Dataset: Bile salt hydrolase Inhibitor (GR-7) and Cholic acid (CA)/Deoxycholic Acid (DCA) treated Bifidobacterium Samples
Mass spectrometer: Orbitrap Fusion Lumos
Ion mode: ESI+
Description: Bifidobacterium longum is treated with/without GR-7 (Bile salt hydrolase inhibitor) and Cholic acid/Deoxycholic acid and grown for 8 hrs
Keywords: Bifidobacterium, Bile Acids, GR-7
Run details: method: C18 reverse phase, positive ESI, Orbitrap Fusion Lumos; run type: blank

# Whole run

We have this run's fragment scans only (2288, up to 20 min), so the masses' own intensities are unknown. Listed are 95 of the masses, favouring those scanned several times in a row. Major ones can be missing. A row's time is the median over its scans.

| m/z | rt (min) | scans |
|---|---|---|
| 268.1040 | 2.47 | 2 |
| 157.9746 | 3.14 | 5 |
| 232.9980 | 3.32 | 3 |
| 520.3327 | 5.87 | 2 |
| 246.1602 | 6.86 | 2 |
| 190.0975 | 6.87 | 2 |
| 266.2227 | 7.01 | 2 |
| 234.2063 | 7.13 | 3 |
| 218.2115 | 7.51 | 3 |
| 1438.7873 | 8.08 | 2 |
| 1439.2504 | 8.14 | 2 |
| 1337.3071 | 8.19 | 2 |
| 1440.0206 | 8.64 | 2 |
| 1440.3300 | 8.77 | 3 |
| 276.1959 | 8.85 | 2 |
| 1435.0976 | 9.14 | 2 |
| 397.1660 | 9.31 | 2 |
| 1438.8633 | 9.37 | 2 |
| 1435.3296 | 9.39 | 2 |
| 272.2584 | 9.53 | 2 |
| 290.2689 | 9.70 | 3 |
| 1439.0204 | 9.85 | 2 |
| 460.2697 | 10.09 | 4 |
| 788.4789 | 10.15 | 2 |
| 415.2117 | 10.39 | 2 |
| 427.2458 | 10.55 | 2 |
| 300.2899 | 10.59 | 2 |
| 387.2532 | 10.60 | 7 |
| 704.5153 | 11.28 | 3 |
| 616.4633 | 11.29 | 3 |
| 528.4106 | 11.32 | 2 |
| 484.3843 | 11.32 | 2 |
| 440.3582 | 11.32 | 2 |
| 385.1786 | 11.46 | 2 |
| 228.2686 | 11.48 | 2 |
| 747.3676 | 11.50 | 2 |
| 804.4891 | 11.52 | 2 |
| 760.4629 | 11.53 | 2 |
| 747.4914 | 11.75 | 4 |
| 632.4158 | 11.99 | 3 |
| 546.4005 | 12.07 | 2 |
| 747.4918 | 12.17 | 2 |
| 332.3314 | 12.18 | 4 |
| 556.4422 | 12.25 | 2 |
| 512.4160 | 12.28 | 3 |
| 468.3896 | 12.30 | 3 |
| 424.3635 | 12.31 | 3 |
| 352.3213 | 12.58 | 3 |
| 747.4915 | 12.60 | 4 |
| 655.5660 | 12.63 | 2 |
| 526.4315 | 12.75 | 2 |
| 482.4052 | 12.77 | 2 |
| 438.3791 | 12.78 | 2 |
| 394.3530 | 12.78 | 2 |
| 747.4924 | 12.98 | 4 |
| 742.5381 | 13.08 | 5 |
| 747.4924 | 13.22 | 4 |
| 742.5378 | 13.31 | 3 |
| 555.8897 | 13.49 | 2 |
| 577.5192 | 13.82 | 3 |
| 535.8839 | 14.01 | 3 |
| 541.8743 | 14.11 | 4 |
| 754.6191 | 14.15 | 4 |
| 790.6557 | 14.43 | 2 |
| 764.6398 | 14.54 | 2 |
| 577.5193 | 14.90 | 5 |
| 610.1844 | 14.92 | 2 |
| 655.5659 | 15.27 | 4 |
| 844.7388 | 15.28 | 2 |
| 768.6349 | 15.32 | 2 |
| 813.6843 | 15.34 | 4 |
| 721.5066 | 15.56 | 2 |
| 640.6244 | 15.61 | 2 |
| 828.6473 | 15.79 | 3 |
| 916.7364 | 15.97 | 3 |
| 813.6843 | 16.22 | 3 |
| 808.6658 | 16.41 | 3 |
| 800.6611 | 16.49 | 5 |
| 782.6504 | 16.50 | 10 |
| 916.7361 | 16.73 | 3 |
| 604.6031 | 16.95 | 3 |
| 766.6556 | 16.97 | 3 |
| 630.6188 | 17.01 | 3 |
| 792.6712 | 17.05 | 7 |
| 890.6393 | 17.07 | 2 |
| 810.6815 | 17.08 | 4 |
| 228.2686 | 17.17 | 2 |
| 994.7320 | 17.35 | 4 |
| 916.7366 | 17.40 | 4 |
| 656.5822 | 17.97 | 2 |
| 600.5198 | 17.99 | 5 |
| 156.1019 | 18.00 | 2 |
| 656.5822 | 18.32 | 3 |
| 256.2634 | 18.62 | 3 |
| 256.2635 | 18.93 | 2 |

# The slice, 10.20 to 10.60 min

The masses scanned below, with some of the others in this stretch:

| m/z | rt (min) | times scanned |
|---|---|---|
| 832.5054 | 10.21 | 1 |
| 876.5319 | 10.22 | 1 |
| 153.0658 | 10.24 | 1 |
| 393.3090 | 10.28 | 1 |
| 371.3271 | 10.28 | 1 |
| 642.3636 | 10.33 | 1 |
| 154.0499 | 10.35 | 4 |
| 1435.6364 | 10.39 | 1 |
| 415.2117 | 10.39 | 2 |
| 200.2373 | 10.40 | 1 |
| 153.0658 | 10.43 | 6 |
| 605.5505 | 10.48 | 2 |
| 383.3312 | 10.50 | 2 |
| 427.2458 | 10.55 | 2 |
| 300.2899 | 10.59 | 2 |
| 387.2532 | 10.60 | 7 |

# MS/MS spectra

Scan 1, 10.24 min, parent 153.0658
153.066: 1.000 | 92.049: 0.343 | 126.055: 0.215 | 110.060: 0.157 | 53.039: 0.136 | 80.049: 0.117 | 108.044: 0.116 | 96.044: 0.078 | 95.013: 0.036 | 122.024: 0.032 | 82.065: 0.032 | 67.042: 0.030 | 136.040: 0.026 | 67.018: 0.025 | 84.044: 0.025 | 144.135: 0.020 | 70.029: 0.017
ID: N1-Methyl-2-pyridone-5-carboxamide, Cn1cc(C(N)=O)ccc1=O or a close isomer (C7H8N2O2, [M+H]+). Class: Pyridines and derivatives.
Peaks:
53.039: C4H5+
67.018: C4H3O+
70.029: C3H4NO+
80.049: C5H6N+
82.065: C5H8N+
84.044: C4H6NO+
92.049: C6H6N+
95.013: C5H3O2+
96.044: C5H6NO+
108.044: C6H6NO+
110.060: C6H8NO+
122.024: C6H4NO2+
126.055: C6H8NO2+
136.040: C7H6NO2+
153.066: precursor
Candidates for C7H8N2O2 [M+H]+, with the chance of each:
48% N1-Methyl-2-pyridone-5-carboxamide, Cn1cc(C(N)=O)ccc1=O
52% none of these

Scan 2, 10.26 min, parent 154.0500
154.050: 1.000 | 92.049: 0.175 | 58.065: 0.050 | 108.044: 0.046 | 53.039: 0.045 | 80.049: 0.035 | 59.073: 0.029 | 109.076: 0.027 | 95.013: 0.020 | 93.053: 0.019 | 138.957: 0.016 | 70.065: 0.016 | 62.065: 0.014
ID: Ion C7H8NO3+, likely [M+H]+ of C7H7NO3; structure open.
Peaks:
53.039: C4H5+
70.065: C4H8N+
80.049: C5H6N+
92.049: C6H6N+
95.013: C5H3O2+
108.044: C6H6NO+
154.050: precursor

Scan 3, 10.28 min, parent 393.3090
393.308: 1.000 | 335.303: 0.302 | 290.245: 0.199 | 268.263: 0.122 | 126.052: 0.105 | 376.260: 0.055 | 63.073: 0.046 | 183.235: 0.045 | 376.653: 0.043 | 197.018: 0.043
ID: [M+Na]+ of C21H42N2O3; probably Myristamidopropyl betaine, CCCCCCCCCCCCCC(=O)NCCC[N+](C)(C)CC(=O)[O-] or a near isomer. Class: Carboxylic acids and derivatives.
Peaks:
126.052: C4H9NNaO2+
268.263: C17H34NO+
290.245: C17H33NNaO+
335.303: C19H40N2NaO+
393.308: precursor

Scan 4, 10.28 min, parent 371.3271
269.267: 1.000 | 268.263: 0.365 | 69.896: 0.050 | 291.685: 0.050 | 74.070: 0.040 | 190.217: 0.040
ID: Comes out with scan 3, and together they fit one molecule, C21H42N2O3, as [M+Na]+ there and [M+H]+ here. That would make the ion C21H43N2O3+.

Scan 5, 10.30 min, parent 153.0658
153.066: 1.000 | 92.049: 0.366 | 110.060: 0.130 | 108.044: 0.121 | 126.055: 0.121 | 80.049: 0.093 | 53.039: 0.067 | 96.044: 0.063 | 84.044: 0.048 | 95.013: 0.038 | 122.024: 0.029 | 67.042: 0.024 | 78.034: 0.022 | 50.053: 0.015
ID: [M+H]+ of C7H8N2O2, probably N1-Methyl-4-pyridone-3-carboxamide, Cn1ccc(=O)c(C(N)=O)c1. Class: Pyridines and derivatives.
Peaks:
53.039: C4H5+
78.034: C5H4N+
80.049: C5H6N+
84.044: C4H6NO+
92.049: C6H6N+
95.013: C5H3O2+
96.044: C5H6NO+
108.044: C6H6NO+
110.060: C6H8NO+
122.024: C6H4NO2+
126.055: C6H8NO2+
153.066: precursor
Candidates for C7H8N2O2 [M+H]+, with the chance of each:
77% N1-Methyl-4-pyridone-3-carboxamide, Cn1ccc(=O)c(C(N)=O)c1
19% N1-Methyl-2-pyridone-5-carboxamide, Cn1cc(C(N)=O)ccc1=O
4% none of these

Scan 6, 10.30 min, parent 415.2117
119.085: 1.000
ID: The ion is C24H31O6+.
Peaks:
119.085: C9H11+

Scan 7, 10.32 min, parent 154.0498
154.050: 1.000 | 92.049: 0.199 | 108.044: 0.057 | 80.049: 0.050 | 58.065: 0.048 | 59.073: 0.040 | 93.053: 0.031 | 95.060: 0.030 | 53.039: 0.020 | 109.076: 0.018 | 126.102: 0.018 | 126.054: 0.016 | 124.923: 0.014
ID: Ion C7H8NO3+, likely [M+H]+ of C7H7NO3; structure open.
Peaks:
53.039: C4H5+
80.049: C5H6N+
92.049: C6H6N+
108.044: C6H6NO+
126.054: C6H8NO2+
154.050: precursor

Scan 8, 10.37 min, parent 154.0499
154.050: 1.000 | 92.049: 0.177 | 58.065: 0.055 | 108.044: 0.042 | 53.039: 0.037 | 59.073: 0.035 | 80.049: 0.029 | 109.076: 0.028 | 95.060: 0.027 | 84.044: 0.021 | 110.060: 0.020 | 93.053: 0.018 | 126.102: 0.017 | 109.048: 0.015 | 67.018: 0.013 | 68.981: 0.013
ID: Ion C7H8NO3+, likely [M+H]+ of C7H7NO3; structure open.
Peaks:
53.039: C4H5+
67.018: C4H3O+
80.049: C5H6N+
84.044: C4H6NO+
92.049: C6H6N+
108.044: C6H6NO+
110.060: C6H8NO+
154.050: precursor

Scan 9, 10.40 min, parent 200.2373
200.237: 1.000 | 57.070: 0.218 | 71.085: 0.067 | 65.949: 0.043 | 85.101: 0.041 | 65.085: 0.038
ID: The ion is C13H30N+. Class: Organonitrogen compounds.
Peaks:
57.070: C4H9+
71.085: C5H11+
85.101: C6H13+
200.237: precursor

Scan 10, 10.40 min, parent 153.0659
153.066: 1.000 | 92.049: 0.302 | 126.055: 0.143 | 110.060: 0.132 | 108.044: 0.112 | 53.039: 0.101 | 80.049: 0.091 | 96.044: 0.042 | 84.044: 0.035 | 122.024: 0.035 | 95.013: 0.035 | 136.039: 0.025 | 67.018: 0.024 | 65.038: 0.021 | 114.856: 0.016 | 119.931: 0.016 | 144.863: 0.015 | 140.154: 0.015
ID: [M+H]+ of C7H8N2O2; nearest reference Cn1ccc(=O)c(C(=N)O)c1, or a close isomer. Class: Organoheterocyclic compounds > Pyridines and derivatives.
Peaks:
53.039: C4H5+
67.018: C4H3O+
80.049: C5H6N+
84.044: C4H6NO+
92.049: C6H6N+
95.013: C5H3O2+
108.044: C6H6NO+
136.039: C7H6NO2+
153.066: precursor

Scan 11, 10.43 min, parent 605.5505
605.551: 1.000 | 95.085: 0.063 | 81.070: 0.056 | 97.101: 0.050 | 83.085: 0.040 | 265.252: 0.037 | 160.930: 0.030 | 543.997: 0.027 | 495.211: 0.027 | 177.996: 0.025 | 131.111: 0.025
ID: Ion formula probably C39H73O4+. Class: Glycerolipids.
Peaks:
81.070: C6H9+
83.085: C6H11+
95.085: C7H11+
97.101: C7H13+
265.252: C18H33O+
605.551: precursor

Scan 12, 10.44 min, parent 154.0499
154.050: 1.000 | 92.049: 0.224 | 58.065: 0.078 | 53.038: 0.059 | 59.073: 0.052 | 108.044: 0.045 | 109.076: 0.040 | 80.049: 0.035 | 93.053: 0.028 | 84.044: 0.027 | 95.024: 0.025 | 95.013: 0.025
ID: Ion C7H8NO3+, likely [M+H]+ of C7H7NO3; structure open.
Peaks:
53.038: C4H5+
80.049: C5H6N+
84.044: C4H6NO+
92.049: C6H6N+
95.013: C5H3O2+
108.044: C6H6NO+
154.050: precursor

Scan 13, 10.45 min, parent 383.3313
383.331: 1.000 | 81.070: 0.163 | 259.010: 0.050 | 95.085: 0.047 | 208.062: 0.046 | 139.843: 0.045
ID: Ion formula probably C27H43O+. Class: Steroids and steroid derivatives.
Peaks:
81.070: C6H9+
95.085: C7H11+
383.331: precursor
Candidates for C27H42O [M+H]+, with the chance of each:
37% 3,5-cholestadien-7-one, CC(C)CCCC(C)C1CCC2C3C(=O)C=C4C=CCCC4(C)C3CCC12C
12% CC(C)CCCC(C)C1CCC2C3C(C=O)=C4C=CCCC4(C)C3CCC12C
4% CC(C)CCCC(C)C1CCC2C3CC=C4C(=O)C=CCC4(C)C3CCC12C
47% none of these

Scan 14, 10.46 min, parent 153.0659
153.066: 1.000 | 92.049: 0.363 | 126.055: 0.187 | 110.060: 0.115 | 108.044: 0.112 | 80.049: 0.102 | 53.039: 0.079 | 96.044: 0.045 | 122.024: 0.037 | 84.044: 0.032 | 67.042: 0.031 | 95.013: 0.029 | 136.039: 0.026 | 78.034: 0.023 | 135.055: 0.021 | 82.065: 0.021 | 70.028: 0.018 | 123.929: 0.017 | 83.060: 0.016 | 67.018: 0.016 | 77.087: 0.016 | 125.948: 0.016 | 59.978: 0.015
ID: N1-Methyl-2-pyridone-5-carboxamide, Cn1cc(C(N)=O)ccc1=O or a close isomer (C7H8N2O2, [M+H]+). Class: Pyridines and derivatives.
Peaks:
53.039: C4H5+
67.018: C4H3O+
70.028: C3H4NO+
78.034: C5H4N+
80.049: C5H6N+
82.065: C5H8N+
83.060: C4H7N2+
84.044: C4H6NO+
92.049: C6H6N+
95.013: C5H3O2+
96.044: C5H6NO+
108.044: C6H6NO+
110.060: C6H8NO+
122.024: C6H4NO2+
126.055: C6H8NO2+
135.055: C7H7N2O+
136.039: C7H6NO2+
153.066: precursor
Candidates for C7H8N2O2 [M+H]+, with the chance of each:
48% N1-Methyl-2-pyridone-5-carboxamide, Cn1cc(C(N)=O)ccc1=O
52% none of these

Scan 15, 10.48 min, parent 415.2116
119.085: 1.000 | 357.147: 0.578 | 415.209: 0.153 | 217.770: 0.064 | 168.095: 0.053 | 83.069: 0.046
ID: Ion formula probably C24H31O6+.
Peaks:
119.085: C9H11+
415.209: precursor

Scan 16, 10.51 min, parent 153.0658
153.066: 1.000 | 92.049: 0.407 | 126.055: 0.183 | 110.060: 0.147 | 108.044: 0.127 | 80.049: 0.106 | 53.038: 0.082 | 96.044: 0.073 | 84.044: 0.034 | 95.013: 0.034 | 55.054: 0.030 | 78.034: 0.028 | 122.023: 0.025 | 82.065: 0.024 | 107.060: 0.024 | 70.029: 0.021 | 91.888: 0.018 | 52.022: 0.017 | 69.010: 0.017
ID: N1-Methyl-2-pyridone-5-carboxamide, Cn1cc(C(N)=O)ccc1=O or a close isomer (C7H8N2O2, [M+H]+). Class: Pyridines and derivatives.
Peaks:
53.038: C4H5+
55.054: C4H7+
70.029: C3H4NO+
78.034: C5H4N+
80.049: C5H6N+
82.065: C5H8N+
84.044: C4H6NO+
92.049: C6H6N+
95.013: C5H3O2+
96.044: C5H6NO+
107.060: C6H7N2+
108.044: C6H6NO+
110.060: C6H8NO+
122.023: C6H4NO2+
126.055: C6H8NO2+
153.066: precursor
Candidates for C7H8N2O2 [M+H]+, with the chance of each:
47% N1-Methyl-2-pyridone-5-carboxamide, Cn1cc(C(N)=O)ccc1=O
53% none of these

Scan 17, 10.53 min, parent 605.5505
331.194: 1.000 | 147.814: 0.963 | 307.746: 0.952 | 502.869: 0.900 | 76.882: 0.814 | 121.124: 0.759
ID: Ion formula probably C39H73O4+. This scan alone may not settle the call. Some main peaks are unassigned, so the spectrum may be mixed.

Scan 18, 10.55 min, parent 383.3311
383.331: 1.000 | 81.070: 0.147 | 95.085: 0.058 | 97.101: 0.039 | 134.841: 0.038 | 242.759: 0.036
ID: Tentatively 3,5-cholestadien-7-one, CC(C)CCCC(C)C1CCC2C3C(=O)C=C4C=CCCC4(C)C3CCC12C (C27H42O, [M+H]+). Class: Steroids and steroid derivatives.
Peaks:
81.070: C6H9+
95.085: C7H11+
97.101: C7H13+
383.331: precursor
Candidates for C27H42O [M+H]+, with the chance of each:
53% 3,5-cholestadien-7-one, CC(C)CCCC(C)C1CCC2C3C(=O)C=C4C=CCCC4(C)C3CCC12C
5% CC(C)CCCC(C)C1CCC2C3CCC4=CC=CC(=O)C4(C)C3CCC12C
5% CC(C)CCCC(C)C1CCC2C3C(C=O)=C4C=CCCC4(C)C3CCC12C
37% none of these

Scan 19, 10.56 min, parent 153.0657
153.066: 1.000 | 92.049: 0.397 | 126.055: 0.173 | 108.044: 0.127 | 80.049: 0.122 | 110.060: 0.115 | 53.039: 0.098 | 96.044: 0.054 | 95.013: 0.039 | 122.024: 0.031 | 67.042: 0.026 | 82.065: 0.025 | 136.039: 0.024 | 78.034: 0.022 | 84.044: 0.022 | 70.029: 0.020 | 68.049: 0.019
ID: N1-Methyl-2-pyridone-5-carboxamide, Cn1cc(C(N)=O)ccc1=O or a close isomer (C7H8N2O2, [M+H]+). Class: Pyridines and derivatives.
Peaks:
53.039: C4H5+
68.049: C4H6N+
70.029: C3H4NO+
78.034: C5H4N+
80.049: C5H6N+
82.065: C5H8N+
84.044: C4H6NO+
92.049: C6H6N+
95.013: C5H3O2+
96.044: C5H6NO+
108.044: C6H6NO+
110.060: C6H8NO+
122.024: C6H4NO2+
126.055: C6H8NO2+
136.039: C7H6NO2+
153.066: precursor
Candidates for C7H8N2O2 [M+H]+, with the chance of each:
48% N1-Methyl-2-pyridone-5-carboxamide, Cn1cc(C(N)=O)ccc1=O
52% none of these

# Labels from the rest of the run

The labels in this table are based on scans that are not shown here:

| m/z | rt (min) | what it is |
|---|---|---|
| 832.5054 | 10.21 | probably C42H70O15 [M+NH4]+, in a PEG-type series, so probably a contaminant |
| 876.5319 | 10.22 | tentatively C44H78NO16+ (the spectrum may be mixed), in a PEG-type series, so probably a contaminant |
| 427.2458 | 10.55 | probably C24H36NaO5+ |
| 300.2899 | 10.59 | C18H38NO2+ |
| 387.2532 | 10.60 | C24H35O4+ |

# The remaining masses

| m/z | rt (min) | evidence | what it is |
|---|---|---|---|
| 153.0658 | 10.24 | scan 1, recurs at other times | N1-Methyl-2-pyridone-5-carboxamide or an isomer, C7H8N2O2 [M+H]+ (perhaps background, or a peak's tail) |
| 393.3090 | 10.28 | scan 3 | likely Myristamidopropyl betaine or an isomer, C21H42N2O3 [M+Na]+, usually a lab contaminant |
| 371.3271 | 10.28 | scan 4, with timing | probably [M+H]+ of the molecule that gives 393.3090 (likely Myristamidopropyl betaine or an isomer), usually a lab contaminant |
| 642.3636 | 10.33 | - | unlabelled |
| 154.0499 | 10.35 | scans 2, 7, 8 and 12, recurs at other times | probably C7H7NO3 [M+H]+ (perhaps background, or a peak's tail) |
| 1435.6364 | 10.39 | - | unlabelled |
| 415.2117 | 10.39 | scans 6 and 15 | C24H31O6+ |
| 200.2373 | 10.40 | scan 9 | C13H30N+ |
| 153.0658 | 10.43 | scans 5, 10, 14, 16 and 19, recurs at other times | likely N1-Methyl-4-pyridone-3-carboxamide, C7H8N2O2 [M+H]+ (perhaps background, or a peak's tail) |
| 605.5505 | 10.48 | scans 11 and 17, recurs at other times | tentatively C39H73O4+ (perhaps background, or a peak's tail) |
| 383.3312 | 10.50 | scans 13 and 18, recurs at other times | tentatively 3,5-cholestadien-7-one, C27H42O [M+H]+ (perhaps background, or a peak's tail) |

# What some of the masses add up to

- At 10.28 min, 2 masses probably come from one molecule, likely Myristamidopropyl betaine or an isomer (C21H42N2O3), usually a lab contaminant: 393.3090 [M+Na]+ and 371.3271 [M+H]+.